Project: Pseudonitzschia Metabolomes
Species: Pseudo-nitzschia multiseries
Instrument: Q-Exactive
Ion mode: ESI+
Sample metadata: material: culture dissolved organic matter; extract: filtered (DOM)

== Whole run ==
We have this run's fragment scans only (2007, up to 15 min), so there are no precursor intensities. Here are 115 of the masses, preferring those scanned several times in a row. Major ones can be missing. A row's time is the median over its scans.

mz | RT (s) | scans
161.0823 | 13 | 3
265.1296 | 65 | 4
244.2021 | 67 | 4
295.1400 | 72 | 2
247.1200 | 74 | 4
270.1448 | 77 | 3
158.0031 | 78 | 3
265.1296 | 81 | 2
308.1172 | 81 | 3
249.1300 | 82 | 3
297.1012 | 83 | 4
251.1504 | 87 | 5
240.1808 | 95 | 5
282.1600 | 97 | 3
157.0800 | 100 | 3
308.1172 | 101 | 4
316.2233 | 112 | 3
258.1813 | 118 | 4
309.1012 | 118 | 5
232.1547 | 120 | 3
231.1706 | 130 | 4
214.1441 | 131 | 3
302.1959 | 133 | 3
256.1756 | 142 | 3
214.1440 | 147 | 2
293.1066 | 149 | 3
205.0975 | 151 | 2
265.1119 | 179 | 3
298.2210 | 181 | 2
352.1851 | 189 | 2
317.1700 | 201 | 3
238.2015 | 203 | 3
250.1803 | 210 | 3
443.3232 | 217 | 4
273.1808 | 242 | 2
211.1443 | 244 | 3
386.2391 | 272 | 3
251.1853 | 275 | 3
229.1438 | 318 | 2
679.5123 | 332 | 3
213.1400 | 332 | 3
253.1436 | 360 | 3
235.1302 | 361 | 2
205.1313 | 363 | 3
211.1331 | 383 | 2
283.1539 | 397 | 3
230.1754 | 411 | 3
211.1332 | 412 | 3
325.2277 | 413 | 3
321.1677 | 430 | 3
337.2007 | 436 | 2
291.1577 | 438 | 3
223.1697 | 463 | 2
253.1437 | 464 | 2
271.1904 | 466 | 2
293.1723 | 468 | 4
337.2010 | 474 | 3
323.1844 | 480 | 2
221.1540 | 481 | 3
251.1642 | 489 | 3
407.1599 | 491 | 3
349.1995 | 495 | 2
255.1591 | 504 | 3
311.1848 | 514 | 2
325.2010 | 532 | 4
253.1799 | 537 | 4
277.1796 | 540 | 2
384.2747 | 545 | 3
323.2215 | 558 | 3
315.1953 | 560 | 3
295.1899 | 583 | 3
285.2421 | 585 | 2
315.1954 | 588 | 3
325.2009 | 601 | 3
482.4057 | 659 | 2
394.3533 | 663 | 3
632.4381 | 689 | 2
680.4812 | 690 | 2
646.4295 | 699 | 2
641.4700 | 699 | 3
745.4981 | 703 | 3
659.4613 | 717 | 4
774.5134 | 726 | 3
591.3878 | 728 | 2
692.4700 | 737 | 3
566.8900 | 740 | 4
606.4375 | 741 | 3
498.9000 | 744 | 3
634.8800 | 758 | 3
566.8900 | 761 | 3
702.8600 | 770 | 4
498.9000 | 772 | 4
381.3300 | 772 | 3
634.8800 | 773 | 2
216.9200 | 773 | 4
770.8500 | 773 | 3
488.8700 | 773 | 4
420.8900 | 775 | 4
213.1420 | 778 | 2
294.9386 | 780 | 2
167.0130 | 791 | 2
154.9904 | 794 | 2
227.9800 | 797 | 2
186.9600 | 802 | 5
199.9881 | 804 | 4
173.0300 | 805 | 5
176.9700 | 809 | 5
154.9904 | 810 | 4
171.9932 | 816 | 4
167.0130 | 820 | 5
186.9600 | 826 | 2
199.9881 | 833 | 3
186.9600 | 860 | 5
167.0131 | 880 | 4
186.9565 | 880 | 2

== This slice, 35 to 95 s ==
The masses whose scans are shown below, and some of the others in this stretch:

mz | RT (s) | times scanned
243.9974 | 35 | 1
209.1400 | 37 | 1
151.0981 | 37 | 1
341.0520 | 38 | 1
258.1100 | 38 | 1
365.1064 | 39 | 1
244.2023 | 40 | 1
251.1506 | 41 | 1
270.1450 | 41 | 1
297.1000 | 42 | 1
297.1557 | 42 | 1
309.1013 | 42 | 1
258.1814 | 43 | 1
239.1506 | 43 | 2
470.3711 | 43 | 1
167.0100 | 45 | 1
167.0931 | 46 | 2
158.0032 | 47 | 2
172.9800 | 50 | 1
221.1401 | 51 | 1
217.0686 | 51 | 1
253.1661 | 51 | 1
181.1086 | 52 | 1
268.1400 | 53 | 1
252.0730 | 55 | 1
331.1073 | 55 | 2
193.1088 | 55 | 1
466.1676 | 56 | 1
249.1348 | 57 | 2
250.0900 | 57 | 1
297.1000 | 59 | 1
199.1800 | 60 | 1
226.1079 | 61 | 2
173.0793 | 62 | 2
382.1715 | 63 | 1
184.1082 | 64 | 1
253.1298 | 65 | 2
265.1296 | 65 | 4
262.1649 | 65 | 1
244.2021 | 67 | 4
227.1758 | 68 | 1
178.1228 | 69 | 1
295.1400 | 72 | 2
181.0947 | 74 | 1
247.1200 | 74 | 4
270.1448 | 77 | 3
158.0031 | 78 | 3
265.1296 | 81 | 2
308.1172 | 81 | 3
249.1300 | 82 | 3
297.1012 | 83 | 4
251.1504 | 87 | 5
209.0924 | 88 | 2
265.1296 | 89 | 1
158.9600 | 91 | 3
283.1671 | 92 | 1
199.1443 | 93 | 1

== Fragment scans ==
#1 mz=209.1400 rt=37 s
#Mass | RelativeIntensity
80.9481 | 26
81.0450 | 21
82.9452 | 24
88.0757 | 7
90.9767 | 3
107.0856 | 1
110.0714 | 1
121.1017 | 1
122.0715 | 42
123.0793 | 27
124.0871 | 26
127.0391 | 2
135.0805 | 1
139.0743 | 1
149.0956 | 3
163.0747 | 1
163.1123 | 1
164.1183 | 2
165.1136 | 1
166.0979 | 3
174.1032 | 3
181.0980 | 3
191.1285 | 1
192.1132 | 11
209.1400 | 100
Ion formula C10H17N4O+; adduct and structure open. Possibly formed in the source. Estimated probability 0.96.
Peak assignments:
  81.0450 C4H5N2+
  88.0757 C4H10NO+
  122.0715 C6H8N3+
  123.0793 C6H9N3+•
  124.0871 C6H10N3+
  164.1183 C9H14N3+
  166.0979 C8H12N3O+
  174.1032 C10H12N3+
  192.1132 C10H14N3O+
  209.1400 C10H17N4O+ (precursor)

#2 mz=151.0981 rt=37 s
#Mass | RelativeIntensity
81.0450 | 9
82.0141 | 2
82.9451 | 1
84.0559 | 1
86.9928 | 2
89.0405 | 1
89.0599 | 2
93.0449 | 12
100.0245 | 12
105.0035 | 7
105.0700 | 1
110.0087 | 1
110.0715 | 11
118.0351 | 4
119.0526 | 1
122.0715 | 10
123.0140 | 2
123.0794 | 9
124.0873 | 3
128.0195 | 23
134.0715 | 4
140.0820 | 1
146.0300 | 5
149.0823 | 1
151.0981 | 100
Ion formula probably C7H11N4+. This spectrum alone may not be enough to confirm it. Estimated probability 0.66.
Peak assignments:
  81.0450 C4H5N2+
  93.0449 C5H5N2+
  110.0715 C5H8N3+
  122.0715 C6H8N3+
  123.0794 C6H9N3+•
  124.0873 C6H10N3+
  134.0715 C7H8N3+
  151.0981 C7H11N4+ (precursor)

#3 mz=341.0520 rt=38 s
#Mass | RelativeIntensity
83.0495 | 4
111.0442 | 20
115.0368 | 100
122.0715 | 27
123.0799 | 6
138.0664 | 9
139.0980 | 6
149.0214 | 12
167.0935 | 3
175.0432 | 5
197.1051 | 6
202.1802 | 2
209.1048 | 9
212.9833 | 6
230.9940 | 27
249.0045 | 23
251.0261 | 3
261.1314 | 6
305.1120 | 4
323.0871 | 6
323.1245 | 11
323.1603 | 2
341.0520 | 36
C9H18NaO10S+; most likely C9H18O10S as [M+Na]+. No structure assigned. Estimated probability 0.94.
Peak assignments:
  111.0442 C6H7O2+
  115.0368 C3H8NaO3+
  123.0799 C8H11O+
  175.0432 C7H11O3S+
  249.0045 C6H10NaO7S+
  341.0520 C9H18NaO10S+ (precursor)
Structure candidates for C9H18O10S [M+Na]+, most likely first:
  O=S(=O)(O)CC1OC(OCC(O)CO)C(O)C(O)C1O 34%
  O=S(=O)(O)CC1OC(OC(CO)CO)C(O)C(O)C1O 10%
  not listed 56%

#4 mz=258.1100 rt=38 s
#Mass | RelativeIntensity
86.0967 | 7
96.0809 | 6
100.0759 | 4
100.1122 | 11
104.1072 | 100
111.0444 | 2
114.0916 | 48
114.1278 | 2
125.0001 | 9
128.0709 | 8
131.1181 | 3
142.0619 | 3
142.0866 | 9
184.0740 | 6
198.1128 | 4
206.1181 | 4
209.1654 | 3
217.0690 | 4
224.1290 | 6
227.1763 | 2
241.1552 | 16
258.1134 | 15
Ion formula C8H21NO6P+; adduct and structure open. Estimated probability 0.99.
Peak assignments:
  86.0967 C5H12N+
  96.0809 C6H10N+
  100.1122 C6H14N+
  104.1072 C5H14NO+
  114.0916 C6H12NO+
  125.0001 C2H6O4P+
  128.0709 C6H10NO2+
  142.0866 C7H12NO2+
  184.0740 C5H15NO4P+
  258.1134 C8H21NO6P+ (precursor)

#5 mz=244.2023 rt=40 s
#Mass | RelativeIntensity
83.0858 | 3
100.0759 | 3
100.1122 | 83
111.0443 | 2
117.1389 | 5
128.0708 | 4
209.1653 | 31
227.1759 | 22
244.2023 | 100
Ion formula C12H26N3O2+; adduct and structure open. Estimated probability 1.00.
Peak assignments:
  100.0759 C5H10NO+
  100.1122 C6H14N+
  117.1389 C6H17N2+
  128.0708 C6H10NO2+
  209.1653 C12H21N2O+
  227.1759 C12H23N2O2+
  244.2023 C12H26N3O2+ (precursor)

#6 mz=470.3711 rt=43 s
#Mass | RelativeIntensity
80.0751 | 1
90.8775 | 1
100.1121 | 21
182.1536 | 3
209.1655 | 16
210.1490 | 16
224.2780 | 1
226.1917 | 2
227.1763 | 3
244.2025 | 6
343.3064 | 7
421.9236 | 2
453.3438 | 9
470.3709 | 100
Ion formula probably C24H48N5O4+. Estimated probability 0.80.
Peak assignments:
  100.1121 C6H14N+
  182.1536 C11H20NO+
  209.1655 C12H21N2O+
  210.1490 C12H20NO2+
  226.1917 C12H24N3O+
  227.1763 C12H23N2O2+
  244.2025 C12H26N3O2+
  343.3064 C18H39N4O2+
  453.3438 C24H45N4O4+
  470.3709 C24H48N5O4+ (precursor)

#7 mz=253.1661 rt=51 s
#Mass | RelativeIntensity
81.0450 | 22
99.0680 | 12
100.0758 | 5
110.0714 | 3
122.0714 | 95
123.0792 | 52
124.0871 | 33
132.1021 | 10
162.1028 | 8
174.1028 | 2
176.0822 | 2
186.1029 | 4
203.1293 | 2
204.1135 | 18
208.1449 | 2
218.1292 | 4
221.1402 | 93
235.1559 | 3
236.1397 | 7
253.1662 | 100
Ion formula C12H21N4O2+; adduct and structure open. Estimated probability 0.99.
Peak assignments:
  81.0450 C4H5N2+
  100.0758 C5H10NO+
  122.0714 C6H8N3+
  123.0792 C6H9N3+•
  124.0871 C6H10N3+
  132.1021 C6H14NO2+
  162.1028 C9H12N3+
  204.1135 C11H14N3O+
  218.1292 C12H16N3O+
  236.1397 C12H18N3O2+
  253.1662 C12H21N4O2+ (precursor)

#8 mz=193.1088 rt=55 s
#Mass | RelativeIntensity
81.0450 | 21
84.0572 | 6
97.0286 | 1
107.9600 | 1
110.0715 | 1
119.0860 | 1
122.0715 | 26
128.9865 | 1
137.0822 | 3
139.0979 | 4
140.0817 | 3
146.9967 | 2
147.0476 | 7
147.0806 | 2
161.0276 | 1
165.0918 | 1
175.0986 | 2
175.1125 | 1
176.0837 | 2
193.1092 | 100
Ion formula C9H13N4O+; adduct and structure open. Estimated probability 0.91.
Peak assignments:
  81.0450 C4H5N2+
  122.0715 C6H8N3+
  137.0822 C6H9N4+
  139.0979 C6H11N4+
  140.0817 C6H10N3O+
  175.0986 C9H11N4+
  193.1092 C9H13N4O+ (precursor)

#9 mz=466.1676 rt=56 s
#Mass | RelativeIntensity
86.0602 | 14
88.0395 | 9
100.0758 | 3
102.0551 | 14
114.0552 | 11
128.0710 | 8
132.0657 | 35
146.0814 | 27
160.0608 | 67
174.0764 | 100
Ion formula C17H28N3O12+; adduct and structure open. Estimated probability 0.97.
Peak assignments:
  86.0602 C4H8NO+
  88.0395 C3H6NO2+
  102.0551 C4H8NO2+
  114.0552 C5H8NO2+
  128.0710 C6H10NO2+
  132.0657 C5H10NO3+
  146.0814 C6H12NO3+
  160.0608 C6H10NO4+
  174.0764 C7H12NO4+

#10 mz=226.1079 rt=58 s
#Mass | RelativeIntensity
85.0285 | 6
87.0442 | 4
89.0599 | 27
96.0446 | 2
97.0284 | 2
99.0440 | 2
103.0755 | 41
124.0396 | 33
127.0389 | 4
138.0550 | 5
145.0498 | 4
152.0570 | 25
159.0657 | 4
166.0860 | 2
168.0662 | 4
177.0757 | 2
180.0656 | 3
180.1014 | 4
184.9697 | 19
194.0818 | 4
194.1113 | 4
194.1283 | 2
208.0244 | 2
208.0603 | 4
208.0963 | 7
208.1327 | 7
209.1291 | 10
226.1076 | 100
Ion formula C11H16NO4+; adduct and structure open. Estimated probability 0.98.
Peak assignments:
  85.0285 C4H5O2+
  87.0442 C4H7O2+
  89.0599 C4H9O2+
  96.0446 C5H6NO+
  97.0284 C5H5O2+
  99.0440 C5H7O2+
  103.0755 C5H11O2+
  124.0396 C6H6NO2+
  127.0389 C6H7O3+
  138.0550 C7H8NO2+
  145.0498 C6H9O4+
  159.0657 C7H11O4+
  166.0860 C9H12NO2+
  168.0662 C8H10NO3+
  180.0656 C9H10NO3+
  180.1014 C10H14NO2+
  194.0818 C10H12NO3+
  208.0963 C11H14NO3+
  226.1076 C11H16NO4+ (precursor)

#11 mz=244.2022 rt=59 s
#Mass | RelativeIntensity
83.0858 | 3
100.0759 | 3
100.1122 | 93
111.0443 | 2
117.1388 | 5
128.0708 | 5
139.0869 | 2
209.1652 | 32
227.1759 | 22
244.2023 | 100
Tentatively N'-(6-aminohexyl)hexanediamide, NCCCCCCNC(=O)CCCCC(N)=O (C12H25N3O2, [M+H]+). Estimated probability 0.52.
Peak assignments:
  100.1122 C6H14N+
  117.1388 C6H17N2+
  128.0708 C6H10NO2+
  209.1652 C12H21N2O+
  227.1759 C12H23N2O2+
  244.2023 C12H26N3O2+ (precursor)
Structure candidates for C12H25N3O2 [M+H]+, most likely first:
  N'-(6-aminohexyl)hexanediamide, NCCCCCCNC(=O)CCCCC(N)=O 52%
  not listed 48%

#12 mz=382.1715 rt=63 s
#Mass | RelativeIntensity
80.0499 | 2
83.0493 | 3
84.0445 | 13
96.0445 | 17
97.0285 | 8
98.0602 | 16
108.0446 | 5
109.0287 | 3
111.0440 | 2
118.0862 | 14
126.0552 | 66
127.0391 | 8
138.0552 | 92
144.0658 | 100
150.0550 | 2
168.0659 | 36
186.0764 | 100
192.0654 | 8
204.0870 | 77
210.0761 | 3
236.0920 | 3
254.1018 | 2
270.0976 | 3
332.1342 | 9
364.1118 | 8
C15H28NO10+; most likely C15H27NO10 as [M+H]+. No structure assigned. Estimated probability 0.99. Class: Organooxygen compounds.
Peak assignments:
  84.0445 C4H6NO+
  96.0445 C5H6NO+
  97.0285 C5H5O2+
  98.0602 C5H8NO+
  108.0446 C6H6NO+
  118.0862 C5H12NO2+
  126.0552 C6H8NO2+
  127.0391 C6H7O3+
  138.0552 C7H8NO2+
  144.0658 C6H10NO3+
  168.0659 C8H10NO3+
  186.0764 C8H12NO4+
  192.0654 C10H10NO3+
  204.0870 C8H14NO5+
  332.1342 C14H22NO8+

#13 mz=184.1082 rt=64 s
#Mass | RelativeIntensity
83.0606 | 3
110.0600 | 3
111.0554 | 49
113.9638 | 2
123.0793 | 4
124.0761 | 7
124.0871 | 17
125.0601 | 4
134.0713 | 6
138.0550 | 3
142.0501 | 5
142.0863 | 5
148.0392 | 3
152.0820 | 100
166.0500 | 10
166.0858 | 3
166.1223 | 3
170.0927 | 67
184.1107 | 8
C8H14N3O2+; most likely C8H13N3O2 as [M+H]+. No structure assigned. Estimated probability 0.95.
Peak assignments:
  111.0554 C5H7N2O+
  124.0761 C7H10NO+
  124.0871 C6H10N3+
  134.0713 C7H8N3+
  142.0863 C7H12NO2+
  152.0820 C7H10N3O+
  170.0927 C7H12N3O2+

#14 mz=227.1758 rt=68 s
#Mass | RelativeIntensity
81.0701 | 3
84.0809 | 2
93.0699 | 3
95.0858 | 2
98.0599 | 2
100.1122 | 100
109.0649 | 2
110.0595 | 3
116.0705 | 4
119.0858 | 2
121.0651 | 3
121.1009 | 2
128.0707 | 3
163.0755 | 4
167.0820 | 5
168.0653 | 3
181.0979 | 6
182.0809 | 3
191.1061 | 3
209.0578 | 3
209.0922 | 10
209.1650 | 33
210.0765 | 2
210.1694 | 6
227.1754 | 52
Appears at about the same time as scan 11, and together they fit one molecule, C12H25N3O2, as [M+H]+ there and [M+H-NH3]+ here. That would make the ion C12H23N2O2+.
Peak assignments:
  100.1122 C6H14N+
  209.1650 C12H21N2O+
  227.1754 C12H23N2O2+ (precursor)

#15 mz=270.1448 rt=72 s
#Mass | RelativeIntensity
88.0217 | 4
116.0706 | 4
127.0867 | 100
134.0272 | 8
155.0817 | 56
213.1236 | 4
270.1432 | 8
C12H20N3O4+; most likely C12H19N3O4 as [M+H]+. No structure assigned. Estimated probability 1.00.
Peak assignments:
  116.0706 C5H10NO2+
  127.0867 C6H11N2O+
  155.0817 C7H11N2O2+
  270.1432 C12H20N3O4+ (precursor)
Structure candidates for C12H19N3O4 [M+H]+, most likely first:
  Gly-Pro-Pro, NCC(=O)N1CCCC1C(=O)N1CCCC1C(=O)O 59%
  not listed 41%

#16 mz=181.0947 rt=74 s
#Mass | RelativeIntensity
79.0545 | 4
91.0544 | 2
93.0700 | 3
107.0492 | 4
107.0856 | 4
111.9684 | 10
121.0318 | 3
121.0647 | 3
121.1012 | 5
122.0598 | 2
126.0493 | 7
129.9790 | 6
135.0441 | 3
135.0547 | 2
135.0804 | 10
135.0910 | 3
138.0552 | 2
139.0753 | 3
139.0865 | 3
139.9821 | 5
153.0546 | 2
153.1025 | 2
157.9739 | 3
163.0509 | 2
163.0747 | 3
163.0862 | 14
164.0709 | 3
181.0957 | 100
Low-mass fragments fit 139.0865 C7H11N2O+.

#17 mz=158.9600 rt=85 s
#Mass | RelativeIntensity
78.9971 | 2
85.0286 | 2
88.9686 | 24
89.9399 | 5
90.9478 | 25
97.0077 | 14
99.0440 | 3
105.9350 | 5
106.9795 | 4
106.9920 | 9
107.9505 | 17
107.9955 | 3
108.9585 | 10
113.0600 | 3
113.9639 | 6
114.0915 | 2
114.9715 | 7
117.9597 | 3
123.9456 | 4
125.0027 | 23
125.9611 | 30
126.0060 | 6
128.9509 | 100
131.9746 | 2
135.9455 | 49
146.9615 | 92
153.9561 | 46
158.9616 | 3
Reads as inorganic or metal-containing ion. Estimated probability 0.80.

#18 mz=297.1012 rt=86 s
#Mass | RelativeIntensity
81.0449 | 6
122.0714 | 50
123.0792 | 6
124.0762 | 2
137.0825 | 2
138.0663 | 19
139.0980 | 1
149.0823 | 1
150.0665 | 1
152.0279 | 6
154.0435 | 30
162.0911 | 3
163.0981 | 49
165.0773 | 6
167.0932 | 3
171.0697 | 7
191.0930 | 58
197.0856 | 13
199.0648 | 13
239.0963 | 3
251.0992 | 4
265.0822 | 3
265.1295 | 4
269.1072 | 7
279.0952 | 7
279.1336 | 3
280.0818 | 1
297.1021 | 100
Ion formula probably C12H17N4O3S+. Estimated probability 0.59.
Peak assignments:
  81.0449 C4H5N2+
  122.0714 C6H8N3+
  138.0663 C6H8N3O+
  152.0279 C6H6N3S+
  154.0435 C6H8N3S+
  162.0911 C10H12NO+
  163.0981 C8H11N4+
  165.0773 C7H9N4O+
  167.0932 C7H11N4O+
  171.0697 C6H11N4S+
  191.0930 C9H11N4O+
  197.0856 C8H13N4S+
  199.0648 C7H11N4OS+
  239.0963 C10H15N4OS+
  265.1295 C12H17N4O3+
  269.1072 C11H17N4O2S+
  297.1021 C12H17N4O3S+ (precursor)

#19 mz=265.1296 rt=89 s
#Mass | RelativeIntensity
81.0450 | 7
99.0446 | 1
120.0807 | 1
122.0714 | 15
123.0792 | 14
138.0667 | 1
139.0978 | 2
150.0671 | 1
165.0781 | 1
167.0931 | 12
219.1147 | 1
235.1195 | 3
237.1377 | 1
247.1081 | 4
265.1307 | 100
Ion formula C12H17N4O3+; adduct and structure open. A better scan would help confirm this. Estimated probability 0.93.
Peak assignments:
  81.0450 C4H5N2+
  99.0446 C5H7O2+
  120.0807 C8H10N+
  122.0714 C6H8N3+
  123.0792 C6H9N3+•
  138.0667 C6H8N3O+
  139.0978 C6H11N4+
  167.0931 C7H11N4O+
  235.1195 C11H15N4O2+
  265.1307 C12H17N4O3+ (precursor)

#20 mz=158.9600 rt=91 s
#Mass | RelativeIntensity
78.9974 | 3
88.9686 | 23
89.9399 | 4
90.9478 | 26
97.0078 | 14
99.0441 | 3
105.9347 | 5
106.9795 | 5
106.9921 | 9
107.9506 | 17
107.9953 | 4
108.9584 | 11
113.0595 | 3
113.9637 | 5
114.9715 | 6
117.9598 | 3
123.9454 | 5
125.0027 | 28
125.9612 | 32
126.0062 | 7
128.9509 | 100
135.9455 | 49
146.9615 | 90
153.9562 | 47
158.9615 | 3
Reads as inorganic or metal-containing ion. Estimated probability 0.80.

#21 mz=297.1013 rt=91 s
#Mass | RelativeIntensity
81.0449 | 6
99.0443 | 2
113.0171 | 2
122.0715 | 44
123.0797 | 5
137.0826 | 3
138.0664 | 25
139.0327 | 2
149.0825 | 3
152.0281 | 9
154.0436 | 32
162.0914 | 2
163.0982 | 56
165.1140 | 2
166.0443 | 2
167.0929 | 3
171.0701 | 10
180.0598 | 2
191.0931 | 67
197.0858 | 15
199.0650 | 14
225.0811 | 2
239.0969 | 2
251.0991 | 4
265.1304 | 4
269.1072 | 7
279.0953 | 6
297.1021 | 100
Ion formula probably C12H17N4O3S+. Estimated probability 0.59.
Peak assignments:
  81.0449 C4H5N2+
  122.0715 C6H8N3+
  137.0826 C6H9N4+
  138.0664 C6H8N3O+
  152.0281 C6H6N3S+
  154.0436 C6H8N3S+
  163.0982 C8H11N4+
  167.0929 C7H11N4O+
  171.0701 C6H11N4S+
  191.0931 C9H11N4O+
  197.0858 C8H13N4S+
  199.0650 C7H11N4OS+
  265.1304 C12H17N4O3+
  269.1072 C11H17N4O2S+
  297.1021 C12H17N4O3S+ (precursor)

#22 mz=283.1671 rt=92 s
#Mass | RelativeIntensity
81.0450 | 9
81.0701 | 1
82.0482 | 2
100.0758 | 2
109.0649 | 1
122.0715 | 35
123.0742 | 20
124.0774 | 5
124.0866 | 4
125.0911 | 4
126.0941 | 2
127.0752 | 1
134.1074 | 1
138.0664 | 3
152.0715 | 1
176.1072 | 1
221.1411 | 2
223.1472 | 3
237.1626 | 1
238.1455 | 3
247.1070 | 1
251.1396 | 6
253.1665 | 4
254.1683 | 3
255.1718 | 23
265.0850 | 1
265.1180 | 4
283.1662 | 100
Losses from the precursor: CO to 255.1718. Low-mass fragments fit 124.0866 C6H10N3+, 122.0715 C6H8N3+, 100.0758 C5H10NO+, 81.0450 C4H5N2+.

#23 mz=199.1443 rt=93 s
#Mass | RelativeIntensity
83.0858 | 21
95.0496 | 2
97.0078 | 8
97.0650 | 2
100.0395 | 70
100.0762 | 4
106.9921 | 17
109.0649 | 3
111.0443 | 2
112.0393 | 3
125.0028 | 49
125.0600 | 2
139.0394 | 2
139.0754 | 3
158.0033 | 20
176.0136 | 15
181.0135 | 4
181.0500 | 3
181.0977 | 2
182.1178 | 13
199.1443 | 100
C10H19N2O2+; most likely C10H18N2O2 as [M+H]+. No structure assigned.

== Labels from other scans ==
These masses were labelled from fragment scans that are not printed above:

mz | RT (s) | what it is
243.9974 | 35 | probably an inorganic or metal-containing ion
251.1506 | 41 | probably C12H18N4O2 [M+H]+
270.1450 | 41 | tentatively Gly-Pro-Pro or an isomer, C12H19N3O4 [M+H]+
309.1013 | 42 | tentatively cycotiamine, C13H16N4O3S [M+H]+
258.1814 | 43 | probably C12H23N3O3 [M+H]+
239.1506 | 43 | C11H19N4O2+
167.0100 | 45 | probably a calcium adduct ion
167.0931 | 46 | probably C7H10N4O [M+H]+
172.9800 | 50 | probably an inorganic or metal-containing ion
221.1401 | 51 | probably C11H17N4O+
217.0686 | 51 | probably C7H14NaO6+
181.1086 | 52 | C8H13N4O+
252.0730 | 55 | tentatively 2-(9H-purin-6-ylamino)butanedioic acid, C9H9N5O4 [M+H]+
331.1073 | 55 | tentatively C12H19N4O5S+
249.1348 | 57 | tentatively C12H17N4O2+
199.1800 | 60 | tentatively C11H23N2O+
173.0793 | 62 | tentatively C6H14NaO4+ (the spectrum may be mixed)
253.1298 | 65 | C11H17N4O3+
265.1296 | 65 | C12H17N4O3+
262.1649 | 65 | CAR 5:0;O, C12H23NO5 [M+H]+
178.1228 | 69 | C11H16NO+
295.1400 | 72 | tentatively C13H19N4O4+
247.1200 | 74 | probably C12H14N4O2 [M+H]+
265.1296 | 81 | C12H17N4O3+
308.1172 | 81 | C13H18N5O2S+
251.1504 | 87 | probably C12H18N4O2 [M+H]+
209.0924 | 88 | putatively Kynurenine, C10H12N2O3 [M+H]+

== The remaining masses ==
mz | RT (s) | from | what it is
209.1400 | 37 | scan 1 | probably C10H17N4O+
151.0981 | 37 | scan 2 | tentatively C7H11N4+
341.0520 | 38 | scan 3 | probably C9H18O10S [M+Na]+
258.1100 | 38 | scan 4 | C8H21NO6P+
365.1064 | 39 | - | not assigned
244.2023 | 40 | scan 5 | C12H26N3O2+
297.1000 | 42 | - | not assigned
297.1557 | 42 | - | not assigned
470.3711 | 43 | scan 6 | tentatively C24H48N5O4+
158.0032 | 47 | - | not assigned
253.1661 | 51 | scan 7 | C12H21N4O2+
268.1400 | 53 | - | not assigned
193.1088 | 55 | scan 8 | C9H13N4O+
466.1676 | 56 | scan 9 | C17H28N3O12+
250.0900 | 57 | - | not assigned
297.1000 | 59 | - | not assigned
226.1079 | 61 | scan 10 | C11H16NO4+
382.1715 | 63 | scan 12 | probably C15H27NO10 [M+H]+
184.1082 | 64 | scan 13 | probably C8H13N3O2 [M+H]+
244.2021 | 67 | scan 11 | tentatively N'-(6-aminohexyl)hexanediamide, C12H25N3O2 [M+H]+, usually a lab contaminant
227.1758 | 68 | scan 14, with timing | probably [M+H-NH3]+ of the molecule that gives 244.2021 (tentatively N'-(6-aminohexyl)hexanediamide), usually a lab contaminant
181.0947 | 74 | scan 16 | not assigned
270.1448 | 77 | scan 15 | probably C12H19N3O4 [M+H]+
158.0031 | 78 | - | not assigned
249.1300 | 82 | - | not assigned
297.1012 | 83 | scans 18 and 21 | tentatively C12H17N4O3S+
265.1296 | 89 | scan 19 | probably C12H17N4O3+
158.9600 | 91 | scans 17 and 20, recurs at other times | probably an inorganic or metal-containing ion (perhaps background, or a peak's tail)
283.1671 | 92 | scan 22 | not assigned
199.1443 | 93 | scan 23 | probably C10H18N2O2 [M+H]+

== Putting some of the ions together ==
- At 67 s, 2 masses probably come from one molecule, tentatively N'-(6-aminohexyl)hexanediamide (C12H25N3O2), usually a lab contaminant: 244.2021 [M+H]+ and 227.1758 [M+H-NH3]+.